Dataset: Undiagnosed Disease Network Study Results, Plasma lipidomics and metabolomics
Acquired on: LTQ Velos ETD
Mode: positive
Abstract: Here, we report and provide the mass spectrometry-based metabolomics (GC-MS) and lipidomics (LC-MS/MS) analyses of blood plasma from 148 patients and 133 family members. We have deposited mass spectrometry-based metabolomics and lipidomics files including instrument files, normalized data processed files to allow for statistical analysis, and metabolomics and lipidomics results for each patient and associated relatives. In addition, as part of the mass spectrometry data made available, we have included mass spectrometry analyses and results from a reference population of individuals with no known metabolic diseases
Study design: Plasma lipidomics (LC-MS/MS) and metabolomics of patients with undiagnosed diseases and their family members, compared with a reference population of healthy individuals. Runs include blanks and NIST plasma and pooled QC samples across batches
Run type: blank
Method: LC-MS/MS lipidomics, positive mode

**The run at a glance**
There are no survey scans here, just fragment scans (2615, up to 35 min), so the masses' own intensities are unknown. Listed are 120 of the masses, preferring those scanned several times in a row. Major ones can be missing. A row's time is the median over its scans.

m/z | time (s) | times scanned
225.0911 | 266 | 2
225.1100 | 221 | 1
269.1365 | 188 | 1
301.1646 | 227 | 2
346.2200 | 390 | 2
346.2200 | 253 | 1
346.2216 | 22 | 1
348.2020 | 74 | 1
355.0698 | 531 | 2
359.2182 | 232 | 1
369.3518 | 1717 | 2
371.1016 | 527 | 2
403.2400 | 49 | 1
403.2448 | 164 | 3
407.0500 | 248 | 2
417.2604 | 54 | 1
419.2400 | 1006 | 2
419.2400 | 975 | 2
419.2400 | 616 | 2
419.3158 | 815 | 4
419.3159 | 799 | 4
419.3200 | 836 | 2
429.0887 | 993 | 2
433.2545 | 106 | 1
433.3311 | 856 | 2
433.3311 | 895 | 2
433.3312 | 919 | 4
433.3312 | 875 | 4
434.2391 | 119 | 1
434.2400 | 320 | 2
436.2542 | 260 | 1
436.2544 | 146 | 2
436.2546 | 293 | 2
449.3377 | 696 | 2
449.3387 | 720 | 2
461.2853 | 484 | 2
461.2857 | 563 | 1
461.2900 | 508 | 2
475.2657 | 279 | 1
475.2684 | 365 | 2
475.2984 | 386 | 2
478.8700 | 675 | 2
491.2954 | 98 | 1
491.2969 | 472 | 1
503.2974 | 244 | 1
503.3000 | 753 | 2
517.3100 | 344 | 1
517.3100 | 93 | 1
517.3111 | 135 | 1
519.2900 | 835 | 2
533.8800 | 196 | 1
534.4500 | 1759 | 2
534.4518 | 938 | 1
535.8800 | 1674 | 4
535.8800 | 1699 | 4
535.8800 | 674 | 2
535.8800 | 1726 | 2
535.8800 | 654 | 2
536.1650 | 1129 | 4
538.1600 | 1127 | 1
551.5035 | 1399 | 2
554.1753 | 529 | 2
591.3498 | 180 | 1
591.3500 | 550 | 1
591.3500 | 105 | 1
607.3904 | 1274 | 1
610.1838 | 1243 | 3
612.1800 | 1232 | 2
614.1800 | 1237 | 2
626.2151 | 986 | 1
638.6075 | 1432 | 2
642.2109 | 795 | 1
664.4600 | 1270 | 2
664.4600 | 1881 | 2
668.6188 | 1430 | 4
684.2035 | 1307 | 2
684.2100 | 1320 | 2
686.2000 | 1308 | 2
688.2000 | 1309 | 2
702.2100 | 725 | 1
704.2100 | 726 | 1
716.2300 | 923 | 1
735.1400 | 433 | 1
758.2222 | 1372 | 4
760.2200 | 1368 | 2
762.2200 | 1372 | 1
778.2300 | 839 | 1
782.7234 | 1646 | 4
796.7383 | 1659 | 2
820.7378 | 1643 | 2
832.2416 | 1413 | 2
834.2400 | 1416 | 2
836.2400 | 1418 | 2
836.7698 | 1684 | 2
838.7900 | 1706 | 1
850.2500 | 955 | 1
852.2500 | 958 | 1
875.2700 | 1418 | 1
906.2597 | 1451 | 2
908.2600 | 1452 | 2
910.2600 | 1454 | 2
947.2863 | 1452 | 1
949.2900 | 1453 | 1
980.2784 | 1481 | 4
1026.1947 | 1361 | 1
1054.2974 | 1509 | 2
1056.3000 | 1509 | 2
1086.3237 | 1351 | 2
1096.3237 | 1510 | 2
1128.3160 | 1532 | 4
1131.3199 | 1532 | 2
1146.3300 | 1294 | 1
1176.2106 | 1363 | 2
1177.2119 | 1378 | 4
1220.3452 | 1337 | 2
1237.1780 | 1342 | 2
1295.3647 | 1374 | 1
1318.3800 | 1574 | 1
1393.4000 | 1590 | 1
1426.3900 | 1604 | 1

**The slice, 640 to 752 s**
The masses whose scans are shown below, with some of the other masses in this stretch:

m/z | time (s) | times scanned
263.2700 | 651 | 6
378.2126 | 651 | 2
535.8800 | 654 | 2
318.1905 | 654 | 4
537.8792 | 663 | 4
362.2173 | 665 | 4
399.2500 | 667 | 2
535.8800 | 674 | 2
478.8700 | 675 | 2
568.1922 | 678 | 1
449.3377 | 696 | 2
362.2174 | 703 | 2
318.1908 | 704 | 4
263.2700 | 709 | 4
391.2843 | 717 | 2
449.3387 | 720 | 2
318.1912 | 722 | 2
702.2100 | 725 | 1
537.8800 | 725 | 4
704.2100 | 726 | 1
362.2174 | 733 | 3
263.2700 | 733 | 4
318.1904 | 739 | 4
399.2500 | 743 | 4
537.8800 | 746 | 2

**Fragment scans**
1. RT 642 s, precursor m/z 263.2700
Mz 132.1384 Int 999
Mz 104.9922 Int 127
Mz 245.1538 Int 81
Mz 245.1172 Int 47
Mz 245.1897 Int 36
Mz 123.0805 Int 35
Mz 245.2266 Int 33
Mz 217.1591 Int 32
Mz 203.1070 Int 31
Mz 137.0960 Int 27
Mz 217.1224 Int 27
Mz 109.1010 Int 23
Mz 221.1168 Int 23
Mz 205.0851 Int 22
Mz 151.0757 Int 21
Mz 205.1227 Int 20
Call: Ion formula probably C14H35N2O2+. Confidence 0.74.
Peaks: m/z 132.1384 C7H18NO+

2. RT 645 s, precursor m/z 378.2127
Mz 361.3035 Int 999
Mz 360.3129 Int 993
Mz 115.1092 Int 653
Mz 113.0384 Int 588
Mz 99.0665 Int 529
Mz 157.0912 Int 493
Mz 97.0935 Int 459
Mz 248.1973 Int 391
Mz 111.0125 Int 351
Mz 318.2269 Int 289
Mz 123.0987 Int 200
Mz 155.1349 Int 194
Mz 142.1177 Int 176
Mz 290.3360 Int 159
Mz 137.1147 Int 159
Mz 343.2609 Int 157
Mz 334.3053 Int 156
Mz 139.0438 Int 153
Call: By mass alone: 113.0384 C9H5+, 99.0665 C3H7N4+.

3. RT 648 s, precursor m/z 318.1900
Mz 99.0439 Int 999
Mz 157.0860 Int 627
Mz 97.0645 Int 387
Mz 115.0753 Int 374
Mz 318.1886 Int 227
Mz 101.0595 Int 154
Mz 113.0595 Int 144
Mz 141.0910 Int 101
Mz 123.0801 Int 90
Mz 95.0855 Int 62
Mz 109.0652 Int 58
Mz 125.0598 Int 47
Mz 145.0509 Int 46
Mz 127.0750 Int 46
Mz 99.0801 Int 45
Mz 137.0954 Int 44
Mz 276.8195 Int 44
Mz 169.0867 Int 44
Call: C15H28NO6+; most likely C15H24O6 as [M+NH4]+. No structure assigned. Confidence 0.87.
Ranked candidates for C15H24O6 [M+NH4]+: CC=COC1C(C2COC(C)(C)O2)OC2OC(C)(C)OC21: 0.11; not listed: 0.89
Peaks: m/z 95.0855 C7H11+; m/z 97.0645 C6H9O+; m/z 99.0439 C5H7O2+; m/z 99.0801 C6H11O+; m/z 101.0595 C5H9O2+; m/z 109.0652 C7H9O+; m/z 113.0595 C6H9O2+; m/z 115.0753 C6H11O2+; m/z 123.0801 C8H11O+; m/z 125.0598 C7H9O2+; m/z 127.0750 C7H11O2+; m/z 137.0954 C9H13O+; m/z 141.0910 C8H13O2+; m/z 157.0860 C8H13O3+; m/z 169.0867 C9H13O3+; m/z 318.1886 precursor

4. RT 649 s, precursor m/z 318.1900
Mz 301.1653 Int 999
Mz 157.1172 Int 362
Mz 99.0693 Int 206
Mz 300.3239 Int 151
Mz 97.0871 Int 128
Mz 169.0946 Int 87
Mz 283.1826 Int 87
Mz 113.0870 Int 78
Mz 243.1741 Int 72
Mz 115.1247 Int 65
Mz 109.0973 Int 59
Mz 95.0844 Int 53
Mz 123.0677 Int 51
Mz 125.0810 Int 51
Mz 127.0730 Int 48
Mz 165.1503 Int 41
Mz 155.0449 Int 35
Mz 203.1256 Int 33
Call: C15H28NO6+; most likely C15H24O6 as [M+NH4]+. No structure assigned. This scan alone may not settle the call. Confidence 0.83.
Peaks: m/z 301.1653 C15H25O6+ (loss of NH3)

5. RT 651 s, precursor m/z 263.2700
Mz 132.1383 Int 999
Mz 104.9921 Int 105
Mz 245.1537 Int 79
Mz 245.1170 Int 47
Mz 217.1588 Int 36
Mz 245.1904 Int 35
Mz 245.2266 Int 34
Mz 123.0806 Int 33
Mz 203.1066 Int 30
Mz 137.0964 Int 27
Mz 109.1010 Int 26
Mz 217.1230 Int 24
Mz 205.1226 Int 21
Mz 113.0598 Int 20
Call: Ion formula probably C14H35N2O2+. Confidence 0.74.
Peaks: m/z 132.1383 C7H18NO+

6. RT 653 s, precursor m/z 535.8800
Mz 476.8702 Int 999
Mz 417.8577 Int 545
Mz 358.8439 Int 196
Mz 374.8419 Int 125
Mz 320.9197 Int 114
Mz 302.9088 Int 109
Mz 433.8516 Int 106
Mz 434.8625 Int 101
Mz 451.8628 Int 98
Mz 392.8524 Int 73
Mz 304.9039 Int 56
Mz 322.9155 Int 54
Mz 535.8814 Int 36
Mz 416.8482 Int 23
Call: Reads as inorganic or metal-containing ion. Confidence 0.80.

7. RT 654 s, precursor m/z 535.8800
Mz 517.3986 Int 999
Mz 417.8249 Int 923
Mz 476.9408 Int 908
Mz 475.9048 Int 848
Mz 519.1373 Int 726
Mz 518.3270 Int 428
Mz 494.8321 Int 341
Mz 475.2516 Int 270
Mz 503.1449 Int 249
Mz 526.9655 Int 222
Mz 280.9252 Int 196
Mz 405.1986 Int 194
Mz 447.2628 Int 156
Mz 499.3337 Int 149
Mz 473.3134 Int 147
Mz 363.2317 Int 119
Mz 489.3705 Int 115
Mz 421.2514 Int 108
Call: Reads as inorganic or metal-containing ion. This scan alone may not settle the call. Confidence 0.78.

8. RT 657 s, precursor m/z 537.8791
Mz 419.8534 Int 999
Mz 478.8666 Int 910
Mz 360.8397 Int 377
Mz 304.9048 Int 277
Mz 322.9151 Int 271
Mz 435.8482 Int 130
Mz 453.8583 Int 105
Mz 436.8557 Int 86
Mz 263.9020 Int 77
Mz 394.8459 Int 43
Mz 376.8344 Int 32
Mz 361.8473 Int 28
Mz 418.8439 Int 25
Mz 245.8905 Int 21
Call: Reads as inorganic or metal-containing ion. Confidence 0.80.

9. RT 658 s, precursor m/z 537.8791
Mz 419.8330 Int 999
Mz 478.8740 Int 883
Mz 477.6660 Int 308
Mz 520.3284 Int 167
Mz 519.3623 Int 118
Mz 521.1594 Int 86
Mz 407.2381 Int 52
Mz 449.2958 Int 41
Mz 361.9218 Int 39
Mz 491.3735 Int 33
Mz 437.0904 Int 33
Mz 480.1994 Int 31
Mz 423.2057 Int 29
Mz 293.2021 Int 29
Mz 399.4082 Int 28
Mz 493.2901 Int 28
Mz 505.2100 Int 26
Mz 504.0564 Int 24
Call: Reads as inorganic or metal-containing ion. This scan alone may not settle the call. Confidence 0.78.

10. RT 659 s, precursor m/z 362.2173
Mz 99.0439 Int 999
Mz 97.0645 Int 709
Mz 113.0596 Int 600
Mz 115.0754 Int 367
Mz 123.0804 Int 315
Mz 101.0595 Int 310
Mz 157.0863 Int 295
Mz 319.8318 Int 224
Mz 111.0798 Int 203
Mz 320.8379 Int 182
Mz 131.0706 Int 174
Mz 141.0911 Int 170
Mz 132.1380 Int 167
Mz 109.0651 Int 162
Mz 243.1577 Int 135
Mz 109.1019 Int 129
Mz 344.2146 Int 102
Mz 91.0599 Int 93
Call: C17H32NO7+; most likely C17H28O7 as [M+NH4]+. No structure assigned. Confidence 0.79.
Peaks: m/z 97.0645 C6H9O+; m/z 99.0439 C5H7O2+; m/z 101.0595 C5H9O2+; m/z 109.0651 C7H9O+; m/z 109.1019 C8H13+; m/z 111.0798 C7H11O+; m/z 113.0596 C6H9O2+; m/z 115.0754 C6H11O2+; m/z 123.0804 C8H11O+; m/z 131.0706 C6H11O3+; m/z 141.0911 C8H13O2+; m/z 157.0863 C8H13O3+

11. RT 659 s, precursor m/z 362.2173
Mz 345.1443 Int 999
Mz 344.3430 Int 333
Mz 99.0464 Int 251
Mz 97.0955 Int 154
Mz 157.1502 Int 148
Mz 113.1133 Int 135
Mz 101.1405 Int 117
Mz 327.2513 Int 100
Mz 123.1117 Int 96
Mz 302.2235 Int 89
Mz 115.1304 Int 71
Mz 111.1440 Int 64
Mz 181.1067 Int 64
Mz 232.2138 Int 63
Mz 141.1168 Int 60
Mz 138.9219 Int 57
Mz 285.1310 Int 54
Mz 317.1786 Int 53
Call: Composition C17H32NO7+; not identified further. This scan alone may not settle the call.

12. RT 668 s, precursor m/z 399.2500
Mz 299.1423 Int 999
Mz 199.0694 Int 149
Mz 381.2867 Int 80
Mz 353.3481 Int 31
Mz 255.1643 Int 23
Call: Composition C18H40O7P+; not identified further. This scan alone may not settle the call. Much of the strong signal is not assigned to this ion.

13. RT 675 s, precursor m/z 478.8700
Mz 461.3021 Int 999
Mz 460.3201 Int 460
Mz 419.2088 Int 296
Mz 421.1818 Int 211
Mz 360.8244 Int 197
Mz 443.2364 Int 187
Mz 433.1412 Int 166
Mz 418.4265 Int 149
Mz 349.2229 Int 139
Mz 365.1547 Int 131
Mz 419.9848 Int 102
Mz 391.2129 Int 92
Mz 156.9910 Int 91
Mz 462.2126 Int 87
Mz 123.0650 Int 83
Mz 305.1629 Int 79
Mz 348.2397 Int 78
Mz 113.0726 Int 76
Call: Reads as inorganic or metal-containing ion. This scan alone may not settle the call. Confidence 0.78.

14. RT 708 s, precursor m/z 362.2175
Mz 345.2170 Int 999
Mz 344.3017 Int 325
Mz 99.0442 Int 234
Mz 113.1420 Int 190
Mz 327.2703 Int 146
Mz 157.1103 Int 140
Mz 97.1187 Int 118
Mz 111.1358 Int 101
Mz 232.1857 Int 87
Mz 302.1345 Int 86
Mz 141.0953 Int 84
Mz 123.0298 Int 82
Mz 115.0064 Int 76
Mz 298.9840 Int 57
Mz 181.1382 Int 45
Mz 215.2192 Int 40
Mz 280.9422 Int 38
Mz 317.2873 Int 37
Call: Composition C17H32NO7+; not identified further. This scan alone may not settle the call.

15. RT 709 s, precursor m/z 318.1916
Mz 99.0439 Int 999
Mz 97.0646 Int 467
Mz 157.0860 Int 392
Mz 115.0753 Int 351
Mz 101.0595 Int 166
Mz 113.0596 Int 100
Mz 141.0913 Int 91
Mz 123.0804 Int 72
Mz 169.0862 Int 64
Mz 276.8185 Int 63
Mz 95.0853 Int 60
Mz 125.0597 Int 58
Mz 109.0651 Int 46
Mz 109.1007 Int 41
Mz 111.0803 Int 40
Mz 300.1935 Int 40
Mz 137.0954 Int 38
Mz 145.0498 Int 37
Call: C15H28NO6+; most likely C15H24O6 as [M+NH4]+. No structure assigned. Confidence 0.87.
Ranked candidates for C15H24O6 [M+NH4]+: CC=COC1C(C2COC(C)(C)O2)OC2OC(C)(C)OC21: 0.11; not listed: 0.89
Peaks: m/z 95.0853 C7H11+; m/z 97.0646 C6H9O+; m/z 99.0439 C5H7O2+; m/z 101.0595 C5H9O2+; m/z 109.0651 C7H9O+; m/z 109.1007 C8H13+; m/z 111.0803 C7H11O+; m/z 113.0596 C6H9O2+; m/z 115.0753 C6H11O2+; m/z 123.0804 C8H11O+; m/z 125.0597 C7H9O2+; m/z 141.0913 C8H13O2+; m/z 157.0860 C8H13O3+; m/z 169.0862 C9H13O3+

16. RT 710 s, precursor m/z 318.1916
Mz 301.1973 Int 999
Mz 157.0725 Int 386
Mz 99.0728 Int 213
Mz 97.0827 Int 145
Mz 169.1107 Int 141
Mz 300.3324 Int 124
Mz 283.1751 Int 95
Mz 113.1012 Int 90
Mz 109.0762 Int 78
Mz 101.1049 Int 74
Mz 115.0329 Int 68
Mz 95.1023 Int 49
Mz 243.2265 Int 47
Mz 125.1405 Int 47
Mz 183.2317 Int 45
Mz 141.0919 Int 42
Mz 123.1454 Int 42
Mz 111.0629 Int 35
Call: Ion formula probably C15H28NO6+. This scan alone may not settle the call. Much of the strong signal is not assigned to this ion.

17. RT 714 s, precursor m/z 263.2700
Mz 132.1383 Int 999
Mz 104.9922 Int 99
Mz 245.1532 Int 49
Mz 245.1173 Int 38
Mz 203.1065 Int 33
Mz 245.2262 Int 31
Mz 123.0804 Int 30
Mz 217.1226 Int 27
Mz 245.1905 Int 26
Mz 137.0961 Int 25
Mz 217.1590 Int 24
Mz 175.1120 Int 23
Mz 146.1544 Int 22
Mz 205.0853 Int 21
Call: Ion formula probably C14H35N2O2+. Confidence 0.74.
Peaks: m/z 132.1383 C7H18NO+

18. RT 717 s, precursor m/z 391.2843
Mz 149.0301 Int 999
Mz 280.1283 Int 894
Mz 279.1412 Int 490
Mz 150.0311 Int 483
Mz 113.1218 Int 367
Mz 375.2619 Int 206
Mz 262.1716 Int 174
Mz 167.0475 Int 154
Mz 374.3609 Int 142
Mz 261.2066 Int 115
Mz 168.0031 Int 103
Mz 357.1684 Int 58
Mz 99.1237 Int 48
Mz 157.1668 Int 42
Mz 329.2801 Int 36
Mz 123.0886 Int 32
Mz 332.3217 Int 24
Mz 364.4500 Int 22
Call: Ion formula probably C24H39O4+. This scan alone may not settle the call. Much of the strong signal is not assigned to this ion.

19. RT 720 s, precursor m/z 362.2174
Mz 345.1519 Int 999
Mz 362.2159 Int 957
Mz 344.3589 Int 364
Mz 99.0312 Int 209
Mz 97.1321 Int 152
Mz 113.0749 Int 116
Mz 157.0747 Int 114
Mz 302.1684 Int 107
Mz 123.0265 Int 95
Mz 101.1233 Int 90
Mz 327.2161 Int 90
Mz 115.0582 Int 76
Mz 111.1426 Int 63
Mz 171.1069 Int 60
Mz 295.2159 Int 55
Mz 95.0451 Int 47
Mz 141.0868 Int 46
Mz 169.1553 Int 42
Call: Ion formula probably C17H32NO7+. This scan alone may not settle the call.

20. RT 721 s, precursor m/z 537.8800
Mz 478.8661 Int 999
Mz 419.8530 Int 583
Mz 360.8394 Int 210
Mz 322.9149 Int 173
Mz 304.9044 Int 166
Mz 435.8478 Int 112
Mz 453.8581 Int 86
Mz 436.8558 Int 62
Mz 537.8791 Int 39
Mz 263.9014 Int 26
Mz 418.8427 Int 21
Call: Reads as inorganic or metal-containing ion. Confidence 0.80.

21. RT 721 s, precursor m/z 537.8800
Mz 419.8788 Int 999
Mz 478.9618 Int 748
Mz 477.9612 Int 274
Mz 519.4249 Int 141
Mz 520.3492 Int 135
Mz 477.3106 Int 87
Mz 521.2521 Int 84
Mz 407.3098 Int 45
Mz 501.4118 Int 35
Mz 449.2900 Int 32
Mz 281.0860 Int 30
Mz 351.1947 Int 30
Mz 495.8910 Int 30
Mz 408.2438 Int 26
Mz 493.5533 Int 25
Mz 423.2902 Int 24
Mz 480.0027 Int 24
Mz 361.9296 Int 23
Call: Reads as inorganic or metal-containing ion. Confidence 0.80.

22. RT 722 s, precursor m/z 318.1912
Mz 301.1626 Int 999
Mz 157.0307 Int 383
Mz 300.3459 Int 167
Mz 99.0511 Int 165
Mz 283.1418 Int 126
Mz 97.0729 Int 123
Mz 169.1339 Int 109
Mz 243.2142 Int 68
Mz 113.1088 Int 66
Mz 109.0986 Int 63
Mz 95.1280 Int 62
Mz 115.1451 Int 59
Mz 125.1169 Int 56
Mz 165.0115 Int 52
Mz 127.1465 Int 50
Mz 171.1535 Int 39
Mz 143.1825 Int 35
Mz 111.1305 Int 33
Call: Ion formula probably C15H28NO6+. This scan alone may not settle the call.

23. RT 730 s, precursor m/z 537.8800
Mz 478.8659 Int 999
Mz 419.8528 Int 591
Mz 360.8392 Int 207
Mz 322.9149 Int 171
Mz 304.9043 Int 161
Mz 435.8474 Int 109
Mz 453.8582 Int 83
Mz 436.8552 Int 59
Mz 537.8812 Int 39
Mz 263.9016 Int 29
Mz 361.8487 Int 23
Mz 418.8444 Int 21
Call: Reads as inorganic or metal-containing ion. Confidence 0.80.

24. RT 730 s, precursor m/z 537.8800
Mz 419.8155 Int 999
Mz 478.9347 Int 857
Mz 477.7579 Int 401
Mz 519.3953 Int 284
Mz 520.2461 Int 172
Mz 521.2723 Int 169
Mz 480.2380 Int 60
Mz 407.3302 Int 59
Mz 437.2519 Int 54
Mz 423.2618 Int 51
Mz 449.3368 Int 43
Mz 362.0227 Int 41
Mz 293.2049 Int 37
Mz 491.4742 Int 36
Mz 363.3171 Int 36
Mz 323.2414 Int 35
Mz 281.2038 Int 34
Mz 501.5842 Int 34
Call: Reads as inorganic or metal-containing ion. This scan alone may not settle the call. Confidence 0.78.

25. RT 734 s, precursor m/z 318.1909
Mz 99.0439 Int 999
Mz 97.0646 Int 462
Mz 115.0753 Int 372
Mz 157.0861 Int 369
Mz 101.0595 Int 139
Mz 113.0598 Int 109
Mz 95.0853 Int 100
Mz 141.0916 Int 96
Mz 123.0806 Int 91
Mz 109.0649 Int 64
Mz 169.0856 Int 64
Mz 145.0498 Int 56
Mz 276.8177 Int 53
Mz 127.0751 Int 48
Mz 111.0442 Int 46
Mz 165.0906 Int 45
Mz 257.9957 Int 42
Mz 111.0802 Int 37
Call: C15H28NO6+; most likely C15H24O6 as [M+NH4]+. No structure assigned. Confidence 0.87.
Ranked candidates for C15H24O6 [M+NH4]+: CC=COC1C(C2COC(C)(C)O2)OC2OC(C)(C)OC21: 0.11; not listed: 0.89
Peaks: m/z 95.0853 C7H11+; m/z 97.0646 C6H9O+; m/z 99.0439 C5H7O2+; m/z 101.0595 C5H9O2+; m/z 109.0649 C7H9O+; m/z 111.0442 C6H7O2+; m/z 113.0598 C6H9O2+; m/z 115.0753 C6H11O2+; m/z 123.0806 C8H11O+; m/z 127.0751 C7H11O2+; m/z 141.0916 C8H13O2+; m/z 145.0498 C6H9O4+; m/z 157.0861 C8H13O3+; m/z 165.0906 C10H13O2+; m/z 169.0856 C9H13O3+

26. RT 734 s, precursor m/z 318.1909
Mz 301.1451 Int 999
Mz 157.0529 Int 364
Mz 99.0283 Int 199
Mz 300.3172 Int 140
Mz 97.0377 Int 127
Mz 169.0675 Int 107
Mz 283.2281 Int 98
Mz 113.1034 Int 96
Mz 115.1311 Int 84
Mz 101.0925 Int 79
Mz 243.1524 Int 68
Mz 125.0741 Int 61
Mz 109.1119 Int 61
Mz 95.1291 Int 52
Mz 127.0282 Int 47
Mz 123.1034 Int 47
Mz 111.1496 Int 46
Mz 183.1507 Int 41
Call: Composition C15H28NO6+; not identified further. This scan alone may not settle the call.

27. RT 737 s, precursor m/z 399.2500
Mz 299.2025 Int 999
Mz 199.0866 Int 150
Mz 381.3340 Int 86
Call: Composition C18H40O7P+; not identified further. This scan alone may not settle the call. Much of the strong signal is not assigned to this ion.

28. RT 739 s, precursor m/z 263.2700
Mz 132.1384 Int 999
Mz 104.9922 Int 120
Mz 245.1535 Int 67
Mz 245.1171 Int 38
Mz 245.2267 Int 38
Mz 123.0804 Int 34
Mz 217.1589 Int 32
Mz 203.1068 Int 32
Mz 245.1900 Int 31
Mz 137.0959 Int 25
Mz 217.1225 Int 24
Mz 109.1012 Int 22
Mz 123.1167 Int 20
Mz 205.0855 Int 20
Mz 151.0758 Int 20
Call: Ion formula probably C14H35N2O2+. Confidence 0.74.
Peaks: m/z 132.1384 C7H18NO+

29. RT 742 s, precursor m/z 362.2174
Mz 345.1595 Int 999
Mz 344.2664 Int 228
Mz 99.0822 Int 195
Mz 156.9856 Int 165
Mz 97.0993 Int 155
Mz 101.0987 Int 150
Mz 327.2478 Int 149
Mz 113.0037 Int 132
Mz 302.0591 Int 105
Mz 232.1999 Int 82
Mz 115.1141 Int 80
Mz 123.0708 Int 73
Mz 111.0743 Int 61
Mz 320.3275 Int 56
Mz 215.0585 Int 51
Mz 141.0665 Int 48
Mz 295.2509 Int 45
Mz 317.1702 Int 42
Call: Composition C17H32NO7+; not identified further. This scan alone may not settle the call.

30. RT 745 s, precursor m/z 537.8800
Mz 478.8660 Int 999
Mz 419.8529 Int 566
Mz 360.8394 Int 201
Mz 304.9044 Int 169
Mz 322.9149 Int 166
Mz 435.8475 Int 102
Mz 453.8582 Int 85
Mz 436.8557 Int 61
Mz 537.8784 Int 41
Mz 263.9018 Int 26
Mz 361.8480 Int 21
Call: Reads as inorganic or metal-containing ion. Confidence 0.80.

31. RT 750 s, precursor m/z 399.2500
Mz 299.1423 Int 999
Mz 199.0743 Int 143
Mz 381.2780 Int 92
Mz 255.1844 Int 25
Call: Composition C18H40O7P+; not identified further. This scan alone may not settle the call. Much of the strong signal is not assigned to this ion.

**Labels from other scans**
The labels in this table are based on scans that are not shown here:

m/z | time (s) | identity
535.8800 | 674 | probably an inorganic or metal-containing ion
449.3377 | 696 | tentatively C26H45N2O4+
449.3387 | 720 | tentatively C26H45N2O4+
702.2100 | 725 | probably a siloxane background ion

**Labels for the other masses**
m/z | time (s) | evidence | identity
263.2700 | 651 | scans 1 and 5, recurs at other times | tentatively C14H35N2O2+ (perhaps background, or a peak's tail)
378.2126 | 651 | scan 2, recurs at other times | unknown (perhaps background, or a peak's tail)
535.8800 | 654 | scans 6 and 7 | probably an inorganic or metal-containing ion
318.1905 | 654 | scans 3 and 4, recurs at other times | probably C15H24O6 [M+NH4]+ (perhaps background, or a peak's tail)
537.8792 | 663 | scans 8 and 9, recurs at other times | probably an inorganic or metal-containing ion (perhaps background, or a peak's tail)
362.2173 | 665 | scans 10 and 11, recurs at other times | probably C17H28O7 [M+NH4]+ (perhaps background, or a peak's tail)
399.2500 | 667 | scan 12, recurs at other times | probably C18H40O7P+ (the spectrum may be mixed) (perhaps background, or a peak's tail)
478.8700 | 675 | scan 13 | probably an inorganic or metal-containing ion
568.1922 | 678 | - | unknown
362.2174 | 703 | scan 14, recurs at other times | probably C17H32NO7+ (perhaps background, or a peak's tail)
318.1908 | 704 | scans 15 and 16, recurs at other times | probably C15H24O6 [M+NH4]+ (perhaps background, or a peak's tail)
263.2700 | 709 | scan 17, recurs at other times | tentatively C14H35N2O2+ (perhaps background, or a peak's tail)
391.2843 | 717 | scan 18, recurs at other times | tentatively C24H39O4+ (the spectrum may be mixed) (perhaps background, or a peak's tail)
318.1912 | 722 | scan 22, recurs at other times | tentatively C15H28NO6+ (perhaps background, or a peak's tail)
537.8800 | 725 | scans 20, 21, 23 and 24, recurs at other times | probably an inorganic or metal-containing ion (perhaps background, or a peak's tail)
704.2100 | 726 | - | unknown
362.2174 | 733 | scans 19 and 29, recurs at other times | tentatively C17H32NO7+ (perhaps background, or a peak's tail)
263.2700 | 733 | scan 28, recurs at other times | tentatively C14H35N2O2+ (perhaps background, or a peak's tail)
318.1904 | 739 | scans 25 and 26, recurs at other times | probably C15H24O6 [M+NH4]+ (perhaps background, or a peak's tail)
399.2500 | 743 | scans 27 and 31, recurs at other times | probably C18H40O7P+ (the spectrum may be mixed) (perhaps background, or a peak's tail)
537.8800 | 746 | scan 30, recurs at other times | probably an inorganic or metal-containing ion (perhaps background, or a peak's tail)